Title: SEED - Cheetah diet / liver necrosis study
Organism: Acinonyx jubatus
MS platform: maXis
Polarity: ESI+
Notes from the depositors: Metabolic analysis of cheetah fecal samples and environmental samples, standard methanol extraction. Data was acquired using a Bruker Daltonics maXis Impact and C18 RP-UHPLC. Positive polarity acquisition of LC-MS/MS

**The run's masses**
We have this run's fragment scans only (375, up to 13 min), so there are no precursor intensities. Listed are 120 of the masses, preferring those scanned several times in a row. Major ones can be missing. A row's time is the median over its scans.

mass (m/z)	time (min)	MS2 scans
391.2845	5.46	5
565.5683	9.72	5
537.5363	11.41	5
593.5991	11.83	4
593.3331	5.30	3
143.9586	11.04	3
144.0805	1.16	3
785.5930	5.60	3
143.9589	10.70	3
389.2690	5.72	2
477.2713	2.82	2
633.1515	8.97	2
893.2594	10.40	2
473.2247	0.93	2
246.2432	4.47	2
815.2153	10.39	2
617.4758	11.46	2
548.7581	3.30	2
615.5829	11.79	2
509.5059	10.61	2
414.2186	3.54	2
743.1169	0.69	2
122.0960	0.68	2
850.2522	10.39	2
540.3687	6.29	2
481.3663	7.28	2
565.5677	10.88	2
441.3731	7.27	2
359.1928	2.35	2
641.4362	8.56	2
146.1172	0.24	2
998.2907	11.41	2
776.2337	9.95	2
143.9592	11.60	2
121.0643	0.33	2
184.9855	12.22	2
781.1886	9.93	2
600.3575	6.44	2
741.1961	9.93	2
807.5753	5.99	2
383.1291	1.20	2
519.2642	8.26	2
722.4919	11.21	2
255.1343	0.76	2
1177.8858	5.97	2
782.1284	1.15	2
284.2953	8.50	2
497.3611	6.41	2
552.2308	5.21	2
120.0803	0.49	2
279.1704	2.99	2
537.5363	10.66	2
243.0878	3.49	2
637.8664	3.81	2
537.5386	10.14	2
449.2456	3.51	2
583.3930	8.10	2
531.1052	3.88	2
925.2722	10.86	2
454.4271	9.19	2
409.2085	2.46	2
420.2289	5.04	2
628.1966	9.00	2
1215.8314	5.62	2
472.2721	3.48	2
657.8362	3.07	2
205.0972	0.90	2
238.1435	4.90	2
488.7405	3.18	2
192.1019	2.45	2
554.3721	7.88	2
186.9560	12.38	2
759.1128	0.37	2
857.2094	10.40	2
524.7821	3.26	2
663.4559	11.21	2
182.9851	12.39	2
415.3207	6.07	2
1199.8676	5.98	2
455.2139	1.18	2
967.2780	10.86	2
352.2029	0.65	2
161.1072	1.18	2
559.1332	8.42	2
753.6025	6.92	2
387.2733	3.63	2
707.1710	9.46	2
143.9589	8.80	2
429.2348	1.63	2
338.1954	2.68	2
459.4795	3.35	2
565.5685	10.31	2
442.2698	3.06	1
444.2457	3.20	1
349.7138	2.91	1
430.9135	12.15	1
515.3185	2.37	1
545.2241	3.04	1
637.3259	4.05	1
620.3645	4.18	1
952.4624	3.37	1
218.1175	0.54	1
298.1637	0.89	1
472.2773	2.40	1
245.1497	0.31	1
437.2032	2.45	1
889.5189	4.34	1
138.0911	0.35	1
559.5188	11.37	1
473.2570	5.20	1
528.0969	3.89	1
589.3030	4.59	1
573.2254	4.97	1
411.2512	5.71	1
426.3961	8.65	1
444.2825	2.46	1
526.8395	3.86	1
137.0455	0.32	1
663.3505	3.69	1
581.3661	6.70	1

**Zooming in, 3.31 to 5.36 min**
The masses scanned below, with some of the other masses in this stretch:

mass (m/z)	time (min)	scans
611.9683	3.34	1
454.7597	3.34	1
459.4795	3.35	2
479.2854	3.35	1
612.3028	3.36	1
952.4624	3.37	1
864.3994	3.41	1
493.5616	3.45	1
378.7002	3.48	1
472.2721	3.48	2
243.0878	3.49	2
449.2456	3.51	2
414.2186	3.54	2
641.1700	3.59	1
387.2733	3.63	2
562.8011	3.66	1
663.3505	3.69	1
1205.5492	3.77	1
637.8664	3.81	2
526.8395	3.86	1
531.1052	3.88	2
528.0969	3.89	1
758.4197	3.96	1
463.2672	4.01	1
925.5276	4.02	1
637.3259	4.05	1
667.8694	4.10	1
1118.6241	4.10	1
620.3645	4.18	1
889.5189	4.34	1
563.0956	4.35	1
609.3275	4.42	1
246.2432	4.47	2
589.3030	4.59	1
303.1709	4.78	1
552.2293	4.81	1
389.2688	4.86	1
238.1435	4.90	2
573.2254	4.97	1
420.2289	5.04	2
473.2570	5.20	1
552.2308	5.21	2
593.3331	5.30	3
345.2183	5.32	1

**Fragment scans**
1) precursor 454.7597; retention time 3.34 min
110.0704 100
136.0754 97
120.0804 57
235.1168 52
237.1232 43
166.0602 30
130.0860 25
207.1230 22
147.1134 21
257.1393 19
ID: Fragments with one fitting formula: 136.0754 C8H10NO+, 130.0860 C6H12NO2+, 120.0804 C8H10N+, 110.0704 C5H8N3+.

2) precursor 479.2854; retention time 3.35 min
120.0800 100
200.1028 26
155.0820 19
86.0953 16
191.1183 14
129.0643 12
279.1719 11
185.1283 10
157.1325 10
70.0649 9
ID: Likely formula C24H38N4O6 ([M+H]+, ion C24H39N4O6+). This scan alone may not settle the call.
Peak formulas, by exact mass: m/z 70.0649 C4H8N+; m/z 86.0953 C5H12N+; m/z 120.0800 C8H10N+; m/z 155.0820 C7H11N2O2+; m/z 157.1325 C8H17N2O+; m/z 185.1283 C9H17N2O2+; m/z 191.1183 C11H15N2O+; m/z 200.1028 C8H14N3O3+

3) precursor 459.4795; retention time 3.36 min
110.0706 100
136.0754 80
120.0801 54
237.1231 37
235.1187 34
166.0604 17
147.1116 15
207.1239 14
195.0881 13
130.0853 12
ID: Fragments with one fitting formula: 136.0754 C8H10NO+, 120.0801 C8H10N+, 110.0706 C5H8N3+.

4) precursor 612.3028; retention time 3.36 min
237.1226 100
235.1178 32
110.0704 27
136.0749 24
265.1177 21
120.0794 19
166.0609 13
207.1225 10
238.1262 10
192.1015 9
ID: Fragments with one fitting formula: 110.0704 C5H8N3+.

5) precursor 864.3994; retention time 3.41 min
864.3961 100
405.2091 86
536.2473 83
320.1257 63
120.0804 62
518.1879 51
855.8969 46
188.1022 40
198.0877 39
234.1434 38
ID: Fragments with one fitting formula: 120.0804 C8H10N+.

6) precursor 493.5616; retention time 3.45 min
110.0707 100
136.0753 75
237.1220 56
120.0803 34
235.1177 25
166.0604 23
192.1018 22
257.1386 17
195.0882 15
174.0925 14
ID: Fragments with one fitting formula: 136.0753 C8H10NO+, 120.0803 C8H10N+, 110.0707 C5H8N3+.

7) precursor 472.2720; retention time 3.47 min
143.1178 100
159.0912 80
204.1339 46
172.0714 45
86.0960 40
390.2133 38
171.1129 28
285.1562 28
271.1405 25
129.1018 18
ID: Fragments with one fitting formula: 172.0714 C6H10N3O3+, 159.0912 C10H11N2+, 143.1178 C7H15N2O+, 129.1018 C6H13N2O+, 86.0960 C5H12N+.

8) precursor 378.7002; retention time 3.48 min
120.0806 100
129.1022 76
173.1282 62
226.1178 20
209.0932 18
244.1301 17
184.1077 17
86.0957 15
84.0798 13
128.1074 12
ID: Fragments with one fitting formula: 173.1282 C8H17N2O2+, 129.1022 C6H13N2O+, 120.0806 C8H10N+, 86.0957 C5H12N+.

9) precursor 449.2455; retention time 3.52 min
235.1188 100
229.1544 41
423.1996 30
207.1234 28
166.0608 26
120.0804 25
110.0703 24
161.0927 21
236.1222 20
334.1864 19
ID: Reads as magnesium adduct ion (MgC17H37N4O8+).

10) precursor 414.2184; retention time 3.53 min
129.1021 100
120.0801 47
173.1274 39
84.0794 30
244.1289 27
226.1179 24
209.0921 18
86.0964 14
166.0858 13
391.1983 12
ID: Fragments with one fitting formula: 129.1021 C6H13N2O+, 120.0801 C8H10N+, 86.0964 C5H12N+.

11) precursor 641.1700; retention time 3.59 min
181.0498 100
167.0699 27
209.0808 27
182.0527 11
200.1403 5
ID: Tentative composition C28H33O17+.
Peak formulas, by exact mass: m/z 167.0699 C9H11O3+; m/z 181.0498 C9H9O4+; m/z 209.0808 C11H13O4+

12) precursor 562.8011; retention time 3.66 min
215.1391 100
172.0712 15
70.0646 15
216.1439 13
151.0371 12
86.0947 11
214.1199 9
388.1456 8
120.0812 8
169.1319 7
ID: Fragments with one fitting formula: 172.0712 C6H10N3O3+, 70.0646 C4H8N+.

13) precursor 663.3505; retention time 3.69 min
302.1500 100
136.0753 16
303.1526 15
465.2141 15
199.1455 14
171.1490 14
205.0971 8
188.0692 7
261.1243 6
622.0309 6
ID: [M+H]+ of C35H46N6O7; probably Tynorphin, CC(C)C(N)C(=O)NC(C(=O)NC(Cc1ccc(O)cc1)C(=O)N1CCCC1C(=O)NC(Cc1c[nH]c2ccccc12)C(=O)O)C(C)C or a near isomer. Likely class: Polypeptides.
Peak formulas, by exact mass: m/z 136.0753 C8H10NO+; m/z 171.1490 C9H19N2O+; m/z 188.0692 C11H10NO2+; m/z 205.0971 C11H13N2O2+; m/z 465.2141 C27H31NO6+•

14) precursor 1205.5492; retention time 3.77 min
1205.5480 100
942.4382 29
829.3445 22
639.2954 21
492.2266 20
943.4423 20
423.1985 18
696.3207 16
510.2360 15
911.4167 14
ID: No annotation.

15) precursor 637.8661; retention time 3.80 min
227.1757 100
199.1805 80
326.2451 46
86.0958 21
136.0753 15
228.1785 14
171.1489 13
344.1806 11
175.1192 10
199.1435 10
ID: Fragments with one fitting formula: 171.1489 C9H19N2O+, 136.0753 C8H10NO+, 86.0958 C5H12N+.

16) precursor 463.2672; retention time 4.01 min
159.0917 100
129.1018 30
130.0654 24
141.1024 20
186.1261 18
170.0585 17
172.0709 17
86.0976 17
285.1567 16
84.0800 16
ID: Fragments with one fitting formula: 172.0709 C6H10N3O3+, 159.0917 C10H11N2+, 141.1024 C7H13N2O+, 130.0654 C9H8N+, 129.1018 C6H13N2O+, 84.0800 C5H10N+.

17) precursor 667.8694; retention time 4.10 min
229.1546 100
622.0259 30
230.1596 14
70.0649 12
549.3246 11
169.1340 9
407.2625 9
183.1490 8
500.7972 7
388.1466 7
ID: Fragments with one fitting formula: 70.0649 C4H8N+.

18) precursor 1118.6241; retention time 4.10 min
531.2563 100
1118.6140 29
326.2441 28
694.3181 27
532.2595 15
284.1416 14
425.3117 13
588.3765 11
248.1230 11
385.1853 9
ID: Tentative composition C56H84N11O13+. Some main peaks are unassigned, so the spectrum may be mixed.

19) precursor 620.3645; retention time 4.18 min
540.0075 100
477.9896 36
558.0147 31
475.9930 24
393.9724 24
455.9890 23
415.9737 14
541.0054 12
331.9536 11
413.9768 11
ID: Ion formula C31H50N5O8+; adduct and structure open. This scan alone may not settle the call. Some main peaks are unassigned, so the spectrum may be mixed.

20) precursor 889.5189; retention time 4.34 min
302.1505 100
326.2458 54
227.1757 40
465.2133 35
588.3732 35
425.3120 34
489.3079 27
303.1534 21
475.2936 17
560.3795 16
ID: Tentatively CC(C)CC(N)C(=O)NC(CC(C)C)C(=O)NC(C(=O)NC(C(=O)NC(Cc1ccc(O)cc1)C(=O)N1CCCC1C(=O)NC(Cc1c[nH]c2ccccc12)C(=O)O)C(C)C)C(C)C or a related isomer (C47H68N8O9, [M+H]+). Likely class: Polypeptides.
Peak formulas, by exact mass: m/z 227.1757 C12H23N2O2+; m/z 326.2458 C22H32NO+; m/z 475.2936 C30H39N2O3+; m/z 588.3732 C31H50N5O6+

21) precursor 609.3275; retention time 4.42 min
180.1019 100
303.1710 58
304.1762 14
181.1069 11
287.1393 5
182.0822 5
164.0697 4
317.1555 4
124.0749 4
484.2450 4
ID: Likely formula C33H44N4O7 ([M+H]+, ion C33H45N4O7+). Likely class: Tetrapyrroles and derivatives.
Peak formulas, by exact mass: m/z 124.0749 C7H10NO+; m/z 164.0697 C9H10NO2+; m/z 180.1019 C10H14NO2+; m/z 303.1710 C20H21N3+•; m/z 484.2450 C31H34NO4+

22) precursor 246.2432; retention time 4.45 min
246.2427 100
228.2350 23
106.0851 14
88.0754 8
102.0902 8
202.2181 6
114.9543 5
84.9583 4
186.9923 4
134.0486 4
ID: Ion formula C14H32NO2+; adduct and structure open. This scan alone may not settle the call.

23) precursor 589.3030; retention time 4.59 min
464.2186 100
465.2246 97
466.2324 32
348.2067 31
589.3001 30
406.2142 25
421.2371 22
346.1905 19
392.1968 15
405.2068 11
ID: Likely formula C33H40N4O6 ([M+H]+, ion C33H41N4O6+). Likely class: Tetrapyrroles and derivatives.
Peak formulas, by exact mass: m/z 346.1905 C22H24N3O+; m/z 348.2067 C22H26N3O+; m/z 405.2068 C29H27NO+•; m/z 406.2142 C29H28NO+ loss of C4H13N3O5; m/z 464.2186 C28H32O6+•; m/z 465.2246 C28H33O6+ loss of C5H8N4; m/z 466.2324 C26H32N3O5+ loss of C7H9NO; m/z 589.3001 C33H41N4O6+ precursor
Chance of each structure for C33H40N4O6 [M+H]+: CC=C1C(=CC2=NC(=Cc3[nH]c(CC4NC(=O)C(CC)=C4C)c(C)c3CCC(=O)O)C(CCC(=O)O)=C2C)NC(=O)C1C (in silico) (0.13); other (0.87)

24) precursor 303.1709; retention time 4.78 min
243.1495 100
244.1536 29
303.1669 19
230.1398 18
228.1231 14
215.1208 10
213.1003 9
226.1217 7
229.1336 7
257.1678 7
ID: Ion formula C17H23N2O3+; adduct and structure open. This scan alone may not settle the call.

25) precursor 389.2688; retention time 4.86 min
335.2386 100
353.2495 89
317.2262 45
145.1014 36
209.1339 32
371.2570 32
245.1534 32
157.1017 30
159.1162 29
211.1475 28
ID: Ion formula C24H37O4+; adduct and structure open. This scan alone may not settle the call.

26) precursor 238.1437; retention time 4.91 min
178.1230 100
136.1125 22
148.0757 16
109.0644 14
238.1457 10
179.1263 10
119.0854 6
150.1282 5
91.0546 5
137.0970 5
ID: Likely formula C13H19NO3 ([M+H]+, ion C13H20NO3+).
Peak formulas, by exact mass: m/z 91.0546 C7H7+ loss of C6H13NO3; m/z 109.0644 C7H9O+ loss of C6H11NO2; m/z 119.0854 C9H11+ loss of C4H9NO3; m/z 136.1125 C9H14N+ loss of C4H6O3; m/z 148.0757 C9H10NO+ loss of C4H10O2; m/z 150.1282 C10H16N+ loss of C3H4O3; m/z 178.1230 C11H16NO+ loss of C2H4O2; m/z 238.1457 C13H20NO3+ precursor

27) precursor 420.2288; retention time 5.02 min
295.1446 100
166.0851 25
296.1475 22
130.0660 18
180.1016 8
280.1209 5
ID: Tentative composition C25H30N3O3+.

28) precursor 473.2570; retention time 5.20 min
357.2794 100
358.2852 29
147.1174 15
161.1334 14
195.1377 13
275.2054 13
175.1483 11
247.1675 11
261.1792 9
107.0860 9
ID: Ion formula C24H41O7S+; adduct and structure open.

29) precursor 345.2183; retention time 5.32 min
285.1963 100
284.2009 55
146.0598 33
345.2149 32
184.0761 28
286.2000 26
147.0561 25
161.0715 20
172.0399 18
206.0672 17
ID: Likely formula C20H28N2O3 ([M+H]+, ion C20H29N2O3+). This scan alone may not settle the call.
Peak formulas, by exact mass: m/z 146.0598 C9H8NO+ loss of C11H21NO2; m/z 184.0761 C12H10NO+ loss of C8H19NO2; m/z 206.0672 C10H10N2O3+•; m/z 284.2009 C19H26NO+ loss of CH3NO2; m/z 285.1963 C18H25N2O+ loss of C2H4O2; m/z 345.2149 C20H29N2O3+ precursor

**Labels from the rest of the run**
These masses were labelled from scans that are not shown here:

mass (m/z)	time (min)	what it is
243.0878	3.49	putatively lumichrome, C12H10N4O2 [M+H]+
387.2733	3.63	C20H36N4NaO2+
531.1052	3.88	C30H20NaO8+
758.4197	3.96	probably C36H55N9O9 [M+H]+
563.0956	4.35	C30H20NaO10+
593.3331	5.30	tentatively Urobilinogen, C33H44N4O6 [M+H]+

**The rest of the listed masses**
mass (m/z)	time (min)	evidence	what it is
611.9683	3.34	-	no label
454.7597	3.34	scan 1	no label
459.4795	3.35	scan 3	no label
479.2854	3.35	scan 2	probably C24H38N4O6 [M+H]+
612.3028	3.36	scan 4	no label
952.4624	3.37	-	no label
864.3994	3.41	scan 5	no label
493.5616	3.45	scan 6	no label
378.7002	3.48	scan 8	no label
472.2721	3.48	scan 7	no label
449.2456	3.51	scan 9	probably a magnesium adduct ion
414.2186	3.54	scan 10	no label
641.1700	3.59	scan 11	tentatively C28H33O17+
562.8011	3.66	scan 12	no label
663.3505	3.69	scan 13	likely Tynorphin or an isomer, C35H46N6O7 [M+H]+
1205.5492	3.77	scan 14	no label
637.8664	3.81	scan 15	no label
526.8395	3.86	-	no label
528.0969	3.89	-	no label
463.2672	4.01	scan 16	no label
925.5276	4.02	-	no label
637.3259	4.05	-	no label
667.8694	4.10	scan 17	no label
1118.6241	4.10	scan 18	tentatively C56H84N11O13+ (the spectrum may be mixed)
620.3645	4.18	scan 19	probably C31H50N5O8+ (the spectrum may be mixed)
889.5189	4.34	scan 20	tentatively CC(C)CC(N)C(=O)NC(CC(C)C)C(=O)NC(C(=O)NC(C(=O)NC(Cc1ccc(O)cc1)C(=O)N1CCCC1C(=O)NC(Cc1c[nH]c2ccccc12)C(=O)O)C(C)C)C(C)C or an isomer, C47H68N8O9 [M+H]+
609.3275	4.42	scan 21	probably C33H44N4O7 [M+H]+
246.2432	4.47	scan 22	probably C14H32NO2+
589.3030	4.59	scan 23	probably C33H40N4O6 [M+H]+
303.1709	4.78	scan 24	probably C17H23N2O3+
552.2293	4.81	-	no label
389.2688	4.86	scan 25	probably C24H37O4+
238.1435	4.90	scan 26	probably C13H19NO3 [M+H]+
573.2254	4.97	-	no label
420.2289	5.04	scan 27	tentatively C25H30N3O3+
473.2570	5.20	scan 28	probably C24H41O7S+
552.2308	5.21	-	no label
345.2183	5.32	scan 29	probably C20H28N2O3 [M+H]+